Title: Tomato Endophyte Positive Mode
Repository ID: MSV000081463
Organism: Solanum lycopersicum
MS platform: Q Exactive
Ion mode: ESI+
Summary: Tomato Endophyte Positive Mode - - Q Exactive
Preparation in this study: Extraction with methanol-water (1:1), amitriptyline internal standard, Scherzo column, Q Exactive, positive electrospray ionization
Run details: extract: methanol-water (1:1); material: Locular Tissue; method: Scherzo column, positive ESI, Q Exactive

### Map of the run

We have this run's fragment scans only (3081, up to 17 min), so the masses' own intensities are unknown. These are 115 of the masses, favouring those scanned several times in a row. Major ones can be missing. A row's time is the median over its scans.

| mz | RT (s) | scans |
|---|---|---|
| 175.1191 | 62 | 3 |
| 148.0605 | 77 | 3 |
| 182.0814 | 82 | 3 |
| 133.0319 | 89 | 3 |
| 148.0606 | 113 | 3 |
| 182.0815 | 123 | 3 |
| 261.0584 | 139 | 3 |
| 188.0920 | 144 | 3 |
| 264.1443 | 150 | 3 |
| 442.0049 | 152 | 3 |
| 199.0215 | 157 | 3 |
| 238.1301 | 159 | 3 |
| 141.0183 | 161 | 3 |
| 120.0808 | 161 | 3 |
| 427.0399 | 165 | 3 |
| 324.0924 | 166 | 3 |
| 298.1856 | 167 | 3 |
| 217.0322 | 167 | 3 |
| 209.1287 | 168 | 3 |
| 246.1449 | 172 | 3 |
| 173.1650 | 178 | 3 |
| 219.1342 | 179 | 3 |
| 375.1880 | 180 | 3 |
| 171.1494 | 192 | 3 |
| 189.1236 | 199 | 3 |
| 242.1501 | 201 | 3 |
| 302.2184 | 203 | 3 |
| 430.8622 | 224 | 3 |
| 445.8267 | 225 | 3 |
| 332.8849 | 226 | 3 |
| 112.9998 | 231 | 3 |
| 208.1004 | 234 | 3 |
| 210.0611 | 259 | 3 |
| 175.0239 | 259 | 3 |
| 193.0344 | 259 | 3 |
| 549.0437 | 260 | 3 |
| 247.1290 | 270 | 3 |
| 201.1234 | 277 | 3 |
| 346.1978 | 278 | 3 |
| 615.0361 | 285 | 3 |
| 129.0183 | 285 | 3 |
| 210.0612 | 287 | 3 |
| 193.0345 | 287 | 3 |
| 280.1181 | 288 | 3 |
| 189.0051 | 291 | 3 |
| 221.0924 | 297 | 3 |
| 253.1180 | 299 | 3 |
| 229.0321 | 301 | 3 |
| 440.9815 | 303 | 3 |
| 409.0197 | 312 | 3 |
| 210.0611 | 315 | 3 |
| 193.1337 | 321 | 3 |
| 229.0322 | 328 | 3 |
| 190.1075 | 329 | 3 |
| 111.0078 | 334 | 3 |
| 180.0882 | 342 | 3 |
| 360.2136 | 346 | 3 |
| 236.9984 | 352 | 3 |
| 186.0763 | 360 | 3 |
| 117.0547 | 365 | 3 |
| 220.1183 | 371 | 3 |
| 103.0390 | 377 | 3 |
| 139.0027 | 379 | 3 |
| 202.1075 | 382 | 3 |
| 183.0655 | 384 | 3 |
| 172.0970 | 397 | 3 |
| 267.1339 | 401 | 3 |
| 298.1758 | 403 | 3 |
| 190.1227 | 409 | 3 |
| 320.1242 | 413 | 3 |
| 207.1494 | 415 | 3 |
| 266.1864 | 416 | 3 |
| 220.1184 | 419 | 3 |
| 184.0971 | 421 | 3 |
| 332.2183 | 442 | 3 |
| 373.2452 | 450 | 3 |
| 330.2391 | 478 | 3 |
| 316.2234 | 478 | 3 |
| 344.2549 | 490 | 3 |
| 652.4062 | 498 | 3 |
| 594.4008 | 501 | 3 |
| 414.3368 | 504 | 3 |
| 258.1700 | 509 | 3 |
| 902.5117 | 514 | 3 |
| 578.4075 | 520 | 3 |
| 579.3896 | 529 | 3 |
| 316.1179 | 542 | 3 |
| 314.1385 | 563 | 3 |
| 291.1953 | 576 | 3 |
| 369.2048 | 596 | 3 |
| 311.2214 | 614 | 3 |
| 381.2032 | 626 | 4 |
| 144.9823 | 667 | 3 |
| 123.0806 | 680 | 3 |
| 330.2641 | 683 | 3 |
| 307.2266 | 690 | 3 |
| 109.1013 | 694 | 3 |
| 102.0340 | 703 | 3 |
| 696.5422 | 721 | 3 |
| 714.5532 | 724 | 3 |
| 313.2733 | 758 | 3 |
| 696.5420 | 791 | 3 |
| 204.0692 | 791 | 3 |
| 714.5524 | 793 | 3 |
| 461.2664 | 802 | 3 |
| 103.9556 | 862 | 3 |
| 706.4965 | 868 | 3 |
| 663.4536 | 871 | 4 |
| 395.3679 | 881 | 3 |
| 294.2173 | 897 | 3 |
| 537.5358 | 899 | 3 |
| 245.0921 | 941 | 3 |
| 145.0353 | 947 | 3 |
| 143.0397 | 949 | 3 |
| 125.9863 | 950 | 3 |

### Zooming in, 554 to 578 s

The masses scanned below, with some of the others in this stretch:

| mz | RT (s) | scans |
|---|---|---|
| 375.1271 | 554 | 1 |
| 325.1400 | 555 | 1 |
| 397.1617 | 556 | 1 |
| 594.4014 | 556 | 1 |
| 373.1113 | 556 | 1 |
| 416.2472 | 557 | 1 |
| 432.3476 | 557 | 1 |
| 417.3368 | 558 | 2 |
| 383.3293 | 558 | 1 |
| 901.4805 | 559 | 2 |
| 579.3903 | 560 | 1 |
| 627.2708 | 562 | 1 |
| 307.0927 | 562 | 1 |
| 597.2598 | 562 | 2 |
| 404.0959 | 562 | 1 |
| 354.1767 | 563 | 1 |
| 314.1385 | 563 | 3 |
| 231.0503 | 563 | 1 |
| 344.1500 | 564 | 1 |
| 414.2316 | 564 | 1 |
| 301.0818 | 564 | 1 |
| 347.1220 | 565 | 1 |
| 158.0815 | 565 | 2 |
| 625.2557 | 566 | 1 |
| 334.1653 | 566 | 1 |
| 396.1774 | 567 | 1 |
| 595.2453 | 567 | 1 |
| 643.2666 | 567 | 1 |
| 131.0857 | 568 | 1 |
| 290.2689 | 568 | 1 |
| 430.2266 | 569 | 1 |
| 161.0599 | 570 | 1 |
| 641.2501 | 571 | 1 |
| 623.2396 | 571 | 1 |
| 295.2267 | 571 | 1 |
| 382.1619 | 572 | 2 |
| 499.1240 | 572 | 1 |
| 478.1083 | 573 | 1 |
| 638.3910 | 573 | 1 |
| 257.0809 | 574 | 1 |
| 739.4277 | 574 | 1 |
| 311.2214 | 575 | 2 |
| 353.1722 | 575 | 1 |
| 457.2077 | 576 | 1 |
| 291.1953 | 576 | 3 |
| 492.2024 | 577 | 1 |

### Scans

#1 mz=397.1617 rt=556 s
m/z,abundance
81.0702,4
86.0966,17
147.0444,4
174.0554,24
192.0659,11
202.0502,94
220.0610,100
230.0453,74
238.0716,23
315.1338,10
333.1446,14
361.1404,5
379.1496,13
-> Tentative composition C18H25N2O8+. Confidence 0.60.
Annotated peaks:
379.1496: C18H23N2O7+ loss of H2O
361.1404: C18H21N2O6+ loss of 2 H2O
333.1446: C17H21N2O5+ loss of CH2O2 + H2O
315.1338: C17H19N2O4+
238.0716: C11H12NO5+
220.0610: C11H10NO4+
202.0502: C11H8NO3+
192.0659: C10H10NO3+
174.0554: C10H8NO2+
147.0444: C9H7O2+
86.0966: C5H12N+
81.0702: C6H9+

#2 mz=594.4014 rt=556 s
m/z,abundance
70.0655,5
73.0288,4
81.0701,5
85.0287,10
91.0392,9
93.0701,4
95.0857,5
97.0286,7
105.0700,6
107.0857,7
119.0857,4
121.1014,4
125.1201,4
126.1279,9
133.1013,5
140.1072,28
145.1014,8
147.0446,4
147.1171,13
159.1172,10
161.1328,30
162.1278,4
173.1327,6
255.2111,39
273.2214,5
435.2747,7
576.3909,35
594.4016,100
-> C33H56NO8+; most likely C33H55NO8 as [M+H]+. No structure assigned. Confidence 0.77. Class: Steroids and steroid derivatives.
Annotated peaks:
594.4016: C33H56NO8+ (precursor)
576.3909: C33H54NO7+ loss of H2O
435.2747: C25H39O6+
273.2214: C19H29O+
255.2111: C19H27+
173.1327: C13H17+
162.1278: C11H16N+
161.1328: C12H17+
159.1172: C12H15+
147.1171: C11H15+
147.0446: C9H7O2+
145.1014: C11H13+
140.1072: C8H14NO+
133.1013: C10H13+
126.1279: C8H16N+
121.1014: C9H13+
119.0857: C9H11+
107.0857: C8H11+
105.0700: C8H9+
97.0286: C5H5O2+
95.0857: C7H11+
93.0701: C7H9+
91.0392: C3H7O3+
85.0287: C4H5O2+
81.0701: C6H9+
73.0288: C3H5O2+
70.0655: C4H8N+

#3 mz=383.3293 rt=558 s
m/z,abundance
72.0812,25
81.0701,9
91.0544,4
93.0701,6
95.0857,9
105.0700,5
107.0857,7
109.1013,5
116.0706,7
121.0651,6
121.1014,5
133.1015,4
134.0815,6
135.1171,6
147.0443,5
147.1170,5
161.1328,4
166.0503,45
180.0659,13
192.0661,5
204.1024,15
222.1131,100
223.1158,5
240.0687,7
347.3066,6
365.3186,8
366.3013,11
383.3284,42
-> Fragments with one fitting formula: 147.1170 C11H15+, 135.1171 C10H15+, 134.0815 C5H12NO3+, 121.1014 C9H13+, 121.0651 C8H9O+, 116.0706 C5H10NO2+, 109.1013 C8H13+, 107.0857 C8H11+, 95.0857 C7H11+, 93.0701 C7H9+, 81.0701 C6H9+, 72.0812 C4H10N+. No confident formula. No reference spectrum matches.

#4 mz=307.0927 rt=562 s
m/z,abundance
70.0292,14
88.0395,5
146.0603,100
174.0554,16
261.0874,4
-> [M+H]+ of C14H14N2O6; best candidate, uncertain: 2-oxindole-3-acetyl-aspartic acid, O=C(O)CC(NC(=O)CC1C(=O)Nc2ccccc21)C(=O)O. Confidence 0.68. Class: Carboxylic acids and derivatives.
Annotated peaks:
261.0874: C13H13N2O4+ loss of CH2O2
174.0554: C10H8NO2+
146.0603: C9H8NO+
88.0395: C3H6NO2+
70.0292: C3H4NO+
Ranked candidates for C14H14N2O6 [M+H]+:
2-oxindole-3-acetyl-aspartic acid, O=C(O)CC(NC(=O)CC1C(=O)Nc2ccccc21)C(=O)O (0.68)
none of these (0.32)

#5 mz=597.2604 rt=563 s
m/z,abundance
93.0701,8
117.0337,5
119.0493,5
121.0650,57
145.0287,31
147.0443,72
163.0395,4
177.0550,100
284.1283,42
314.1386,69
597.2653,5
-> Fragments with one fitting formula: 121.0650 C8H9O+, 93.0701 C7H9+. Tentative formulas, best first: C35H37N2O7+ 0.24. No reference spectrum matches.

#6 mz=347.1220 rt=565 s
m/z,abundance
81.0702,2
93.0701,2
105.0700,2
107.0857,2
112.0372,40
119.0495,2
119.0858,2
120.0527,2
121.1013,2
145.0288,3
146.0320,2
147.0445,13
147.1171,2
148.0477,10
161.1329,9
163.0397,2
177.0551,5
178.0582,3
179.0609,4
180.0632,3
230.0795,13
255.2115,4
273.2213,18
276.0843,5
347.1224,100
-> Fragments with one fitting formula: 119.0858 C9H11+, 107.0857 C8H11+. No confident formula. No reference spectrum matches.

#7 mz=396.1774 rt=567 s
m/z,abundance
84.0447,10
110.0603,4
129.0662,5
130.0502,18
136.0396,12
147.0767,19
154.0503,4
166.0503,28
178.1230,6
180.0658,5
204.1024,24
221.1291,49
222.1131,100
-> C18H26N3O7+; most likely C18H25N3O7 as [M+H]+. No structure assigned. Confidence 0.98. Class: Carboxylic acids and derivatives.
Annotated peaks:
222.1131: C12H16NO3+
221.1291: C12H17N2O2+
204.1024: C12H14NO2+
180.0658: C9H10NO3+
178.1230: C11H16NO+
166.0503: C8H8NO3+
154.0503: C7H8NO3+
147.0767: C5H11N2O3+
136.0396: C7H6NO2+
130.0502: C5H8NO3+
129.0662: C5H9N2O2+
110.0603: C6H8NO+
84.0447: C4H6NO+

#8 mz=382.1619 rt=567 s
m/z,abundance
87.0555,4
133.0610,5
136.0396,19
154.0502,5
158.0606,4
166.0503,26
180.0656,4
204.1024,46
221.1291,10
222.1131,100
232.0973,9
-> Tentative formulas, best first: C17H24N3O7+ 0.75. If right, neutral C17H23N3O7, [M+H]+. Assuming C17H24N3O7+: fragment formulas: 232.0973 C13H14NO3+, 222.1131 C12H16NO3+, 221.1291 C12H17N2O2+, 204.1024 C12H14NO2+, 180.0656 C9H10NO3+, 166.0503 C8H8NO3+, 158.0606 C10H8NO+, 154.0502 C7H8NO3+, 136.0396 C7H6NO2+, 133.0610 C4H9N2O3+, 87.0555 C3H7N2O+. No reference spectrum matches.

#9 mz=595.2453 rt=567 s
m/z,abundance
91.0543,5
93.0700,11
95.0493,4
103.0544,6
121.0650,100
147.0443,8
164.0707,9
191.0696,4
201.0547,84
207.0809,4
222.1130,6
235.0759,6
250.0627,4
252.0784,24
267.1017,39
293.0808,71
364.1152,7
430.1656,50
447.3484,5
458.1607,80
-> C35H35N2O7+; most likely C35H34N2O7 as [M+H]+. No structure assigned. Confidence 0.93. Class: Aryltetralin lignans.
Annotated peaks:
458.1607: C27H24NO6+
430.1656: C26H24NO5+
293.0808: C18H13O4+
267.1017: C17H15O3+
252.0784: C16H12O3+•
235.0759: C16H11O2+
222.1130: C12H16NO3+
207.0809: C15H11O+
201.0547: C12H9O3+
191.0696: C11H11O3+
164.0707: C9H10NO2+
147.0443: C9H7O2+
121.0650: C8H9O+
103.0544: C8H7+
95.0493: C6H7O+
93.0700: C7H9+
91.0543: C7H7+

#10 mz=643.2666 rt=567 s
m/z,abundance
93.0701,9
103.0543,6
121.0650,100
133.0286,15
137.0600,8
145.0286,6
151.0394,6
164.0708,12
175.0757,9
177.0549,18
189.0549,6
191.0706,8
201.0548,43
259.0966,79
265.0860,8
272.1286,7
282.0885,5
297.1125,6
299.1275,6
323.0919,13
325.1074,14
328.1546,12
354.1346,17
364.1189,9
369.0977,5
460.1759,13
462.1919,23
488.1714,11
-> C36H39N2O9+; most likely C36H38N2O9 as [M+H]+. No structure assigned. Confidence 0.98.
Annotated peaks:
488.1714: C28H26NO7+
462.1919: C27H28NO6+
460.1759: C27H26NO6+
369.0977: C20H17O7+
364.1189: C21H18NO5+
354.1346: C20H20NO5+
328.1546: C19H22NO4+
325.1074: C19H17O5+
323.0919: C19H15O5+
299.1275: C18H19O4+
297.1125: C18H17O4+
272.1286: C16H18NO3+
265.0860: C17H13O3+
259.0966: C15H15O4+
201.0548: C12H9O3+
191.0706: C11H11O3+
189.0549: C11H9O3+
177.0549: C10H9O3+
175.0757: C11H11O2+
164.0708: C9H10NO2+
151.0394: C8H7O3+
145.0286: C9H5O2+
137.0600: C8H9O2+
133.0286: C8H5O2+
121.0650: C8H9O+
103.0543: C8H7+
93.0701: C7H9+

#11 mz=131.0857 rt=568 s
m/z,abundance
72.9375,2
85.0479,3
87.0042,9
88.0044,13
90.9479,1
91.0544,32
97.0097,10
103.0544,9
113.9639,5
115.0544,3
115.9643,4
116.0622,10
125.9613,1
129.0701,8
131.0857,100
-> Tentative composition C10H11+. Confidence 0.70.
Annotated peaks:
131.0857: C10H11+ (precursor)
116.0622: C9H8+•
115.0544: C9H7+ loss of CH4
103.0544: C8H7+ loss of C2H4
91.0544: C7H7+ loss of C3H4

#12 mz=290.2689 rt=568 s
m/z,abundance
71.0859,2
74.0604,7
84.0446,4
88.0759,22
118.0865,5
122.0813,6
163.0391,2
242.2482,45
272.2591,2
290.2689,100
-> Tentative composition C16H36NO3+. Confidence 0.50.
Annotated peaks:
290.2689: C16H36NO3+ (precursor)
272.2591: C16H34NO2+ loss of H2O
242.2482: C15H32NO+ loss of CH4O2
122.0813: C4H12NO3+
118.0865: C5H12NO2+
88.0759: C4H10NO+
84.0446: C4H6NO+
74.0604: C3H8NO+
71.0859: C5H11+

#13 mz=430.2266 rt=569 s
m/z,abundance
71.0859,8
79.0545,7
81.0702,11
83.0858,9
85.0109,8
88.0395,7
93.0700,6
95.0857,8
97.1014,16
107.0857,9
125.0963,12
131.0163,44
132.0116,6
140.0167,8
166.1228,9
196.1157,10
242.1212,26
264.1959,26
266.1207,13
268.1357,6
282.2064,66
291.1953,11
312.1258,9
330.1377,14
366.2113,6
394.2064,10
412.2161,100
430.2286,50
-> C21H36NO6S+; most likely C21H35NO6S as [M+H]+. No structure assigned. Confidence 0.80.
Annotated peaks:
430.2286: C21H36NO6S+ (precursor)
412.2161: C21H34NO5S+ loss of H2O
394.2064: C21H32NO4S+ loss of 2 H2O
366.2113: C20H32NO3S+ loss of CH2O2 + H2O
330.1377: C15H24NO5S+
312.1258: C15H22NO4S+
291.1953: C18H27O3+
282.2064: C16H28NO3+
266.1207: C14H20NO2S+
264.1959: C16H26NO2+
242.1212: C12H20NO2S+
196.1157: C11H18NS+
166.1228: C10H16NO+
140.0167: C6H6NOS+
132.0116: C4H6NO2S+
131.0163: C5H7O2S+
125.0963: C8H13O+
107.0857: C8H11+
97.1014: C7H13+
95.0857: C7H11+
93.0700: C7H9+
88.0395: C3H6NO2+
85.0109: C4H5S+
83.0858: C6H11+
81.0702: C6H9+
79.0545: C6H7+
71.0859: C5H11+

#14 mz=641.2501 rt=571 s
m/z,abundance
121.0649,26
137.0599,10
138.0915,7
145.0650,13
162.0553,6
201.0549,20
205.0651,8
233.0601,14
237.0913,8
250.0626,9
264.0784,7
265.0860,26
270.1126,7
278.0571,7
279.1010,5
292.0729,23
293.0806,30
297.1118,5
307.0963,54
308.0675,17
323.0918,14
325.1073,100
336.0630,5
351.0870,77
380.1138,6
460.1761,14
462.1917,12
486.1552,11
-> C36H37N2O9+; most likely C36H36N2O9 as [M+H]+. No structure assigned. Confidence 0.99. Class: 2-arylbenzofuran flavonoids.
Annotated peaks:
486.1552: C28H24NO7+
462.1917: C27H28NO6+
460.1761: C27H26NO6+
380.1138: C21H18NO6+
351.0870: C20H15O6+
325.1073: C19H17O5+
323.0918: C19H15O5+
308.0675: C18H12O5+•
307.0963: C19H15O4+
297.1118: C18H17O4+
293.0806: C18H13O4+
292.0729: C18H12O4+•
279.1010: C18H15O3+
270.1126: C16H16NO3+
265.0860: C17H13O3+
237.0913: C16H13O2+
233.0601: C16H9O2+
205.0651: C15H9O+
201.0549: C12H9O3+
162.0553: C9H8NO2+
145.0650: C10H9O+
138.0915: C8H12NO+
137.0599: C8H9O2+
121.0649: C8H9O+
Ranked candidates for C36H36N2O9 [M+H]+:
COc1cc(C2Oc3c(OC)cc(C=CC(=O)NCC(O)c4ccc(O)cc4)cc3C2C(=O)NCCc2ccc(O)cc2)ccc1O (in silico) (0.06)
COc1cc(C2Oc3c(OC)cc(C=CC(=O)NCCc4ccc(O)cc4)cc3C2C(=O)NCC(O)c2ccc(O)cc2)ccc1O (in silico) (0.06)
none of these (0.88)

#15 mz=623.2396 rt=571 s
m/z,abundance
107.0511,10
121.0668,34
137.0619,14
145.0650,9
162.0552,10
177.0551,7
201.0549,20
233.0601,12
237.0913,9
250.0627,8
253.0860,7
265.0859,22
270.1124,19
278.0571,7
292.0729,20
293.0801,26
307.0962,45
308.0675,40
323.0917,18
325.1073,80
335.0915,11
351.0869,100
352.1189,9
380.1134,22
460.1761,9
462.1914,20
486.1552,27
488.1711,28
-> Elutes with scan 14, and together they fit one molecule, C36H36N2O9, as [M+H]+ there and [M+H-H2O]+ here. That would make the ion C36H35N2O8+.
Annotated peaks:
488.1711: C28H26NO7+
486.1552: C28H24NO7+
462.1914: C27H28NO6+
460.1761: C27H26NO6+
380.1134: C21H18NO6+
352.1189: C20H18NO5+
351.0869: C20H15O6+
335.0915: C20H15O5+
325.1073: C19H17O5+
323.0917: C19H15O5+
308.0675: C18H12O5+•
307.0962: C19H15O4+
293.0801: C18H13O4+
292.0729: C18H12O4+•
270.1124: C16H16NO3+
265.0859: C17H13O3+
253.0860: C16H13O3+
237.0913: C16H13O2+
233.0601: C16H9O2+
201.0549: C12H9O3+
177.0551: C10H9O3+
162.0552: C9H8NO2+
145.0650: C10H9O+

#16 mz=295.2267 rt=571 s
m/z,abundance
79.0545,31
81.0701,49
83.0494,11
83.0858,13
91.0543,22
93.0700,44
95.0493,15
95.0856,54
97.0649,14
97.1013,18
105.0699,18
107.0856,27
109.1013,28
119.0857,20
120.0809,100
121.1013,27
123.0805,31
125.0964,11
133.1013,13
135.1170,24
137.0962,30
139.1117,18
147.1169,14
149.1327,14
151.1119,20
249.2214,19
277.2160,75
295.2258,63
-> Mass differences fit H2O to 277.2160, CH2O2 to 249.2214. Fragments with one fitting formula: 151.1119 C10H15O+, 149.1327 C11H17+, 147.1169 C11H15+, 139.1117 C9H15O+, 137.0962 C9H13O+, 135.1170 C10H15+, 133.1013 C10H13+, 125.0964 C8H13O+, 123.0805 C8H11O+, 121.1013 C9H13+, 119.0857 C9H11+, 109.1013 C8H13+, 107.0856 C8H11+, 105.0699 C8H9+, 97.1013 C7H13+, 97.0649 C6H9O+, 95.0856 C7H11+, 95.0493 C6H7O+, 93.0700 C7H9+, 91.0543 C7H7+, 83.0858 C6H11+, 83.0494 C5H7O+, 81.0701 C6H9+, 79.0545 C6H7+. No confident formula. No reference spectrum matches.

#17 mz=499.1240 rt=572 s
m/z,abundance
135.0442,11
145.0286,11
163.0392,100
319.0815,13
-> Putatively Isochlorogenic acid A (C25H24O12, [M+H-H2O]+): c1c(C=CC(=O)OC2CC(O)(C(=O)O)CC(OC(=O)C=Cc3ccc(O)c(O)c3)C2O)ccc(O)c1O Could also be Cynarin (O=C(C=Cc1ccc(O)c(O)c1)OC1CC(OC(=O)C=Cc2ccc(O)c(O)c2)(C(=O)O)CC(O)C1O). Class: Organic oxygen compounds / Organooxygen compounds.
Annotated peaks:
319.0815: C16H15O7+
163.0392: C9H7O3+
145.0286: C9H5O2+
135.0442: C8H7O2+

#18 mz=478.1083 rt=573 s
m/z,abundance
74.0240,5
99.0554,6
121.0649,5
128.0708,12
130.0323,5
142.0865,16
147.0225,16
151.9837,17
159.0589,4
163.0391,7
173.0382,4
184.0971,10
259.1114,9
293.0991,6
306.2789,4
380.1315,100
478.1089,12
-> Mass differences fit H3PO4 to 380.1315. Fragments with one fitting formula: 142.0865 C7H12NO2+, 128.0708 C6H10NO2+, 121.0649 C8H9O+, 99.0554 C4H7N2O+, 74.0240 C2H4NO2+. No confident formula. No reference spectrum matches.

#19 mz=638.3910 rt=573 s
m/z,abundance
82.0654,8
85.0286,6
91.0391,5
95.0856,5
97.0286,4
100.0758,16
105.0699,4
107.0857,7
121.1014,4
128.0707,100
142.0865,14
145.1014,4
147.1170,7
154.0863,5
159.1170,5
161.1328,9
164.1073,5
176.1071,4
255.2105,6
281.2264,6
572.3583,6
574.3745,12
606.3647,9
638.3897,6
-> Mass differences fit CH2O2 + H2O to 574.3745. Tentative formulas, best first: C34H56NO10+ 0.70. Assuming C34H56NO10+: fragments: 606.3647 C33H52NO9+, 574.3745 C33H52NO7+, 572.3583 C33H50NO7+, 281.2264 C21H29+, 255.2105 C19H27+, 176.1071 C11H14NO+, 164.1073 C10H14NO+, 161.1328 C12H17+, 159.1170 C12H15+, 154.0863 C8H12NO2+, 147.1170 C11H15+, 145.1014 C11H13+, 121.1014 C9H13+, 107.0857 C8H11+, 105.0699 C8H9+, 97.0286 C5H5O2+, 95.0856 C7H11+, 91.0391 C3H7O3+, 85.0286 C4H5O2+. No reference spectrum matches.

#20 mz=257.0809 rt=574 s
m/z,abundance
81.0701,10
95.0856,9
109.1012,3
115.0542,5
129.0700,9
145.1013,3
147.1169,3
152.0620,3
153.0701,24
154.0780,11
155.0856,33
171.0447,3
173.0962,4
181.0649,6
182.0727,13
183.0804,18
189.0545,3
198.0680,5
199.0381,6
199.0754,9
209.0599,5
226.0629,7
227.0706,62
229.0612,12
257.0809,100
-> Ion formula C15H13O4+; adduct and structure open. Confidence 0.99.
Annotated peaks:
257.0809: C15H13O4+ (precursor)
227.0706: C14H11O3+ loss of CH2O
226.0629: C14H10O3+•
209.0599: C14H9O2+ loss of CH4O2
199.0754: C13H11O2+ loss of C2H2O2
189.0545: C11H9O3+ loss of C4H4O
183.0804: C13H11O+ loss of C2H2O3
182.0727: C13H10O+•
181.0649: C13H9O+ loss of C2H4O3
173.0962: C12H13O+ loss of C3O3
171.0447: C11H7O2+ loss of C4H6O2
155.0856: C12H11+
154.0780: C12H10+•
153.0701: C12H9+
129.0700: C10H9+
115.0542: C9H7+

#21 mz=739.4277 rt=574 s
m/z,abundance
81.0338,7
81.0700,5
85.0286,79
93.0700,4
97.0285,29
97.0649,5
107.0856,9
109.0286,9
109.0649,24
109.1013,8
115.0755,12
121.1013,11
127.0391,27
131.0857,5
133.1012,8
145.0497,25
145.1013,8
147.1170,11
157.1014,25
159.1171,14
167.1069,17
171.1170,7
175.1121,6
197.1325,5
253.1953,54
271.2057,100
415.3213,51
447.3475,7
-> Tentatively Funkioside C, CC1CCC2(OC1)OC1CC3C4CC=C5CC(OC6OC(CO)C(OC7OC(CO)C(O)C(O)C7O)C(O)C6O)CCC5(C)C4CCC3(C)C1C2C or a related isomer (C39H62O13, [M+H]+). Confidence 0.51. Class: Steroids and steroid derivatives.
Annotated peaks:
447.3475: C28H47O4+
415.3213: C27H43O3+
271.2057: C19H27O+
253.1953: C19H25+
197.1325: C15H17+
175.1121: C12H15O+
171.1170: C13H15+
167.1069: C10H15O2+
159.1171: C12H15+
157.1014: C12H13+
147.1170: C11H15+
145.1013: C11H13+
145.0497: C6H9O4+
133.1012: C10H13+
131.0857: C10H11+
127.0391: C6H7O3+
121.1013: C9H13+
115.0755: C6H11O2+
109.1013: C8H13+
109.0649: C7H9O+
109.0286: C6H5O2+
107.0856: C8H11+
97.0649: C6H9O+
97.0285: C5H5O2+
93.0700: C7H9+
85.0286: C4H5O2+
81.0700: C6H9+
81.0338: C5H5O+
Ranked candidates:
Funkioside C, CC1CCC2(OC1)OC1CC3C4CC=C5CC(OC6OC(CO)C(OC7OC(CO)C(O)C(O)C7O)C(O)C6O)CCC5(C)C4CCC3(C)C1C2C as [M+H]+ (0.10)
Melongoside F, CC1CCC2(OC1)OC1CC3C4CC=C5CC(OC6OC(CO)C(O)C(O)C6OC6OC(CO)C(O)C(O)C6O)CCC5(C)C4CCC3(C)C1C2C as [M+H]+ (0.05)
CC1CCC2(OC1)OC1CC3C4CC=C5CC(OC6OC(CO)C(O)C(OC7OC(CO)C(O)C(O)C7O)C6O)CCC5(C)C4CCC3(C)C1C2C as [M+H]+ (0.03)
CC1CCC2(OC1)OC1C(O)C3C4CCC5CC(OC6OC(CO)C(O)C(O)C6OC6OC(CO)C(O)C(O)C6O)CCC5(C)C4CCC3(C)C1C2C as [M+H-H2O]+ (0.03)
CC(CCC1(O)OC2CC3C4CC=C5CC(OC6OC(CO)C(O)C(O)C6O)CCC5(C)C4CCC3(C)C2C1C)COC1OC(CO)C(O)C(O)C1O as [M+H-H2O]+ (0.03)
none of these (0.76)

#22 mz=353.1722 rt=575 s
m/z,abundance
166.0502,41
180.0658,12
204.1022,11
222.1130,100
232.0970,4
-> Tentative formulas, best first: C17H25N2O6+ 0.20. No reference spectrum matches.

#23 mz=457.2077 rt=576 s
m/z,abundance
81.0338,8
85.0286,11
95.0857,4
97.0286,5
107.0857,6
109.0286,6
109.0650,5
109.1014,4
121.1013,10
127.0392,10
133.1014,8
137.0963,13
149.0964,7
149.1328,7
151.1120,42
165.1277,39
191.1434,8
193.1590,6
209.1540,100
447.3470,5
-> C22H33O10+; most likely C22H32O10 as [M+H]+. No structure assigned. Confidence 0.95. Class: Fatty Acyls.
Annotated peaks:
209.1540: C13H21O2+
193.1590: C13H21O+
191.1434: C13H19O+
165.1277: C11H17O+
151.1120: C10H15O+
149.1328: C11H17+
149.0964: C10H13O+
137.0963: C9H13O+
133.1014: C10H13+
127.0392: C6H7O3+
121.1013: C9H13+
109.1014: C8H13+
109.0650: C7H9O+
109.0286: C6H5O2+
107.0857: C8H11+
97.0286: C5H5O2+
95.0857: C7H11+
85.0286: C4H5O2+
81.0338: C5H5O+
Ranked candidates for C22H32O10 [M+H]+:
CC1=CC(=O)CC(C)(C)C1C=CC(C)OC1OC(COC(=O)CC(=O)O)C(O)C(O)C1O (in silico) (0.15)
none of these (0.85)

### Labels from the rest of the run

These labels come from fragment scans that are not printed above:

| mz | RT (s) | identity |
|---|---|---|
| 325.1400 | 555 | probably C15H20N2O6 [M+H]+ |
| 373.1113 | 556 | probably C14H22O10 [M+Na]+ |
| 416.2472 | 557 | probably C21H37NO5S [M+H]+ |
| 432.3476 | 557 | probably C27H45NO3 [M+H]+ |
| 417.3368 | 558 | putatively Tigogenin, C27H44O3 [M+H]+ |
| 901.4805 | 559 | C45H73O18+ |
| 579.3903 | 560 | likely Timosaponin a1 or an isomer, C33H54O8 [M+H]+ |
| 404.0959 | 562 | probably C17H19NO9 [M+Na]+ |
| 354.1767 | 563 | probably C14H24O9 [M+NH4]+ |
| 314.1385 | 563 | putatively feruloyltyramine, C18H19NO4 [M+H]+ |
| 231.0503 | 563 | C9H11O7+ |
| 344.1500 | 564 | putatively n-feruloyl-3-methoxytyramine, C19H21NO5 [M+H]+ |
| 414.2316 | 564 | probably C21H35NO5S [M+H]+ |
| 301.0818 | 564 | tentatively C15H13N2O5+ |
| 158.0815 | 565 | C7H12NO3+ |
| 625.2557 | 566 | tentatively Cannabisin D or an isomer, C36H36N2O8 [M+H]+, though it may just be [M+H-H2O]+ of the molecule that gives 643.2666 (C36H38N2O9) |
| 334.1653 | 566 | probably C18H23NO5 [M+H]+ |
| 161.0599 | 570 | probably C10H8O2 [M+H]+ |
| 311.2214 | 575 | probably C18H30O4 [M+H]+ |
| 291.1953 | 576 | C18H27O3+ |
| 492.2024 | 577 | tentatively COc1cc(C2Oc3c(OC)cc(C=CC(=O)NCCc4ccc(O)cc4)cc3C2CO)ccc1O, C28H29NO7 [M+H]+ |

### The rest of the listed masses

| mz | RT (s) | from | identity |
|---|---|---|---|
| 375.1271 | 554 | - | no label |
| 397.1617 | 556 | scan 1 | tentatively C18H25N2O8+ |
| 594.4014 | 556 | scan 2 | probably C33H55NO8 [M+H]+ |
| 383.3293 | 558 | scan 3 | no label |
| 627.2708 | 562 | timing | probably [2M+H]+ of the molecule that gives 314.1385 (putatively feruloyltyramine) |
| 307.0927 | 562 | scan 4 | tentatively 2-oxindole-3-acetyl-aspartic acid, C14H14N2O6 [M+H]+ |
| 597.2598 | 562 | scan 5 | no label |
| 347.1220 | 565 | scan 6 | no label |
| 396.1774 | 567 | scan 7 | probably C18H25N3O7 [M+H]+ |
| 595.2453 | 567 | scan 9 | probably C35H34N2O7 [M+H]+ |
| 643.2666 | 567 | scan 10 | probably C36H38N2O9 [M+H]+ |
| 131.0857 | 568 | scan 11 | tentatively C10H11+ |
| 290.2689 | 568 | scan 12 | tentatively C16H36NO3+ |
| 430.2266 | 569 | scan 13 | probably C21H35NO6S [M+H]+ |
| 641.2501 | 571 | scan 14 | probably C36H36N2O9 [M+H]+ |
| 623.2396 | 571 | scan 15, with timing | probably [M+H-H2O]+ of the molecule that gives 641.2501 (C36H36N2O9) |
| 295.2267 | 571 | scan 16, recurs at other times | no label (perhaps background, or a peak's tail) |
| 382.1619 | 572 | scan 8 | no label |
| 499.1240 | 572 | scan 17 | putatively Isochlorogenic acid A or an isomer, C25H24O12 [M+H-H2O]+ |
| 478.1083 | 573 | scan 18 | no label |
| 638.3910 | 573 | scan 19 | no label |
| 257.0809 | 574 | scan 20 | C15H13O4+ |
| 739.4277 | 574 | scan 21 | tentatively Funkioside C or an isomer, C39H62O13 [M+H]+ |
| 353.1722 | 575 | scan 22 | no label |
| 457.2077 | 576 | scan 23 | probably C22H32O10 [M+H]+ |

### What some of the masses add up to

- At 563 s, 2 masses probably come from one molecule, putatively feruloyltyramine (C18H19NO4): 314.1385 [M+H]+ and 627.2708 [2M+H]+.
- At 571 s, 2 masses probably come from one molecule, C36H36N2O9: 641.2501 [M+H]+ and 623.2396 [M+H-H2O]+.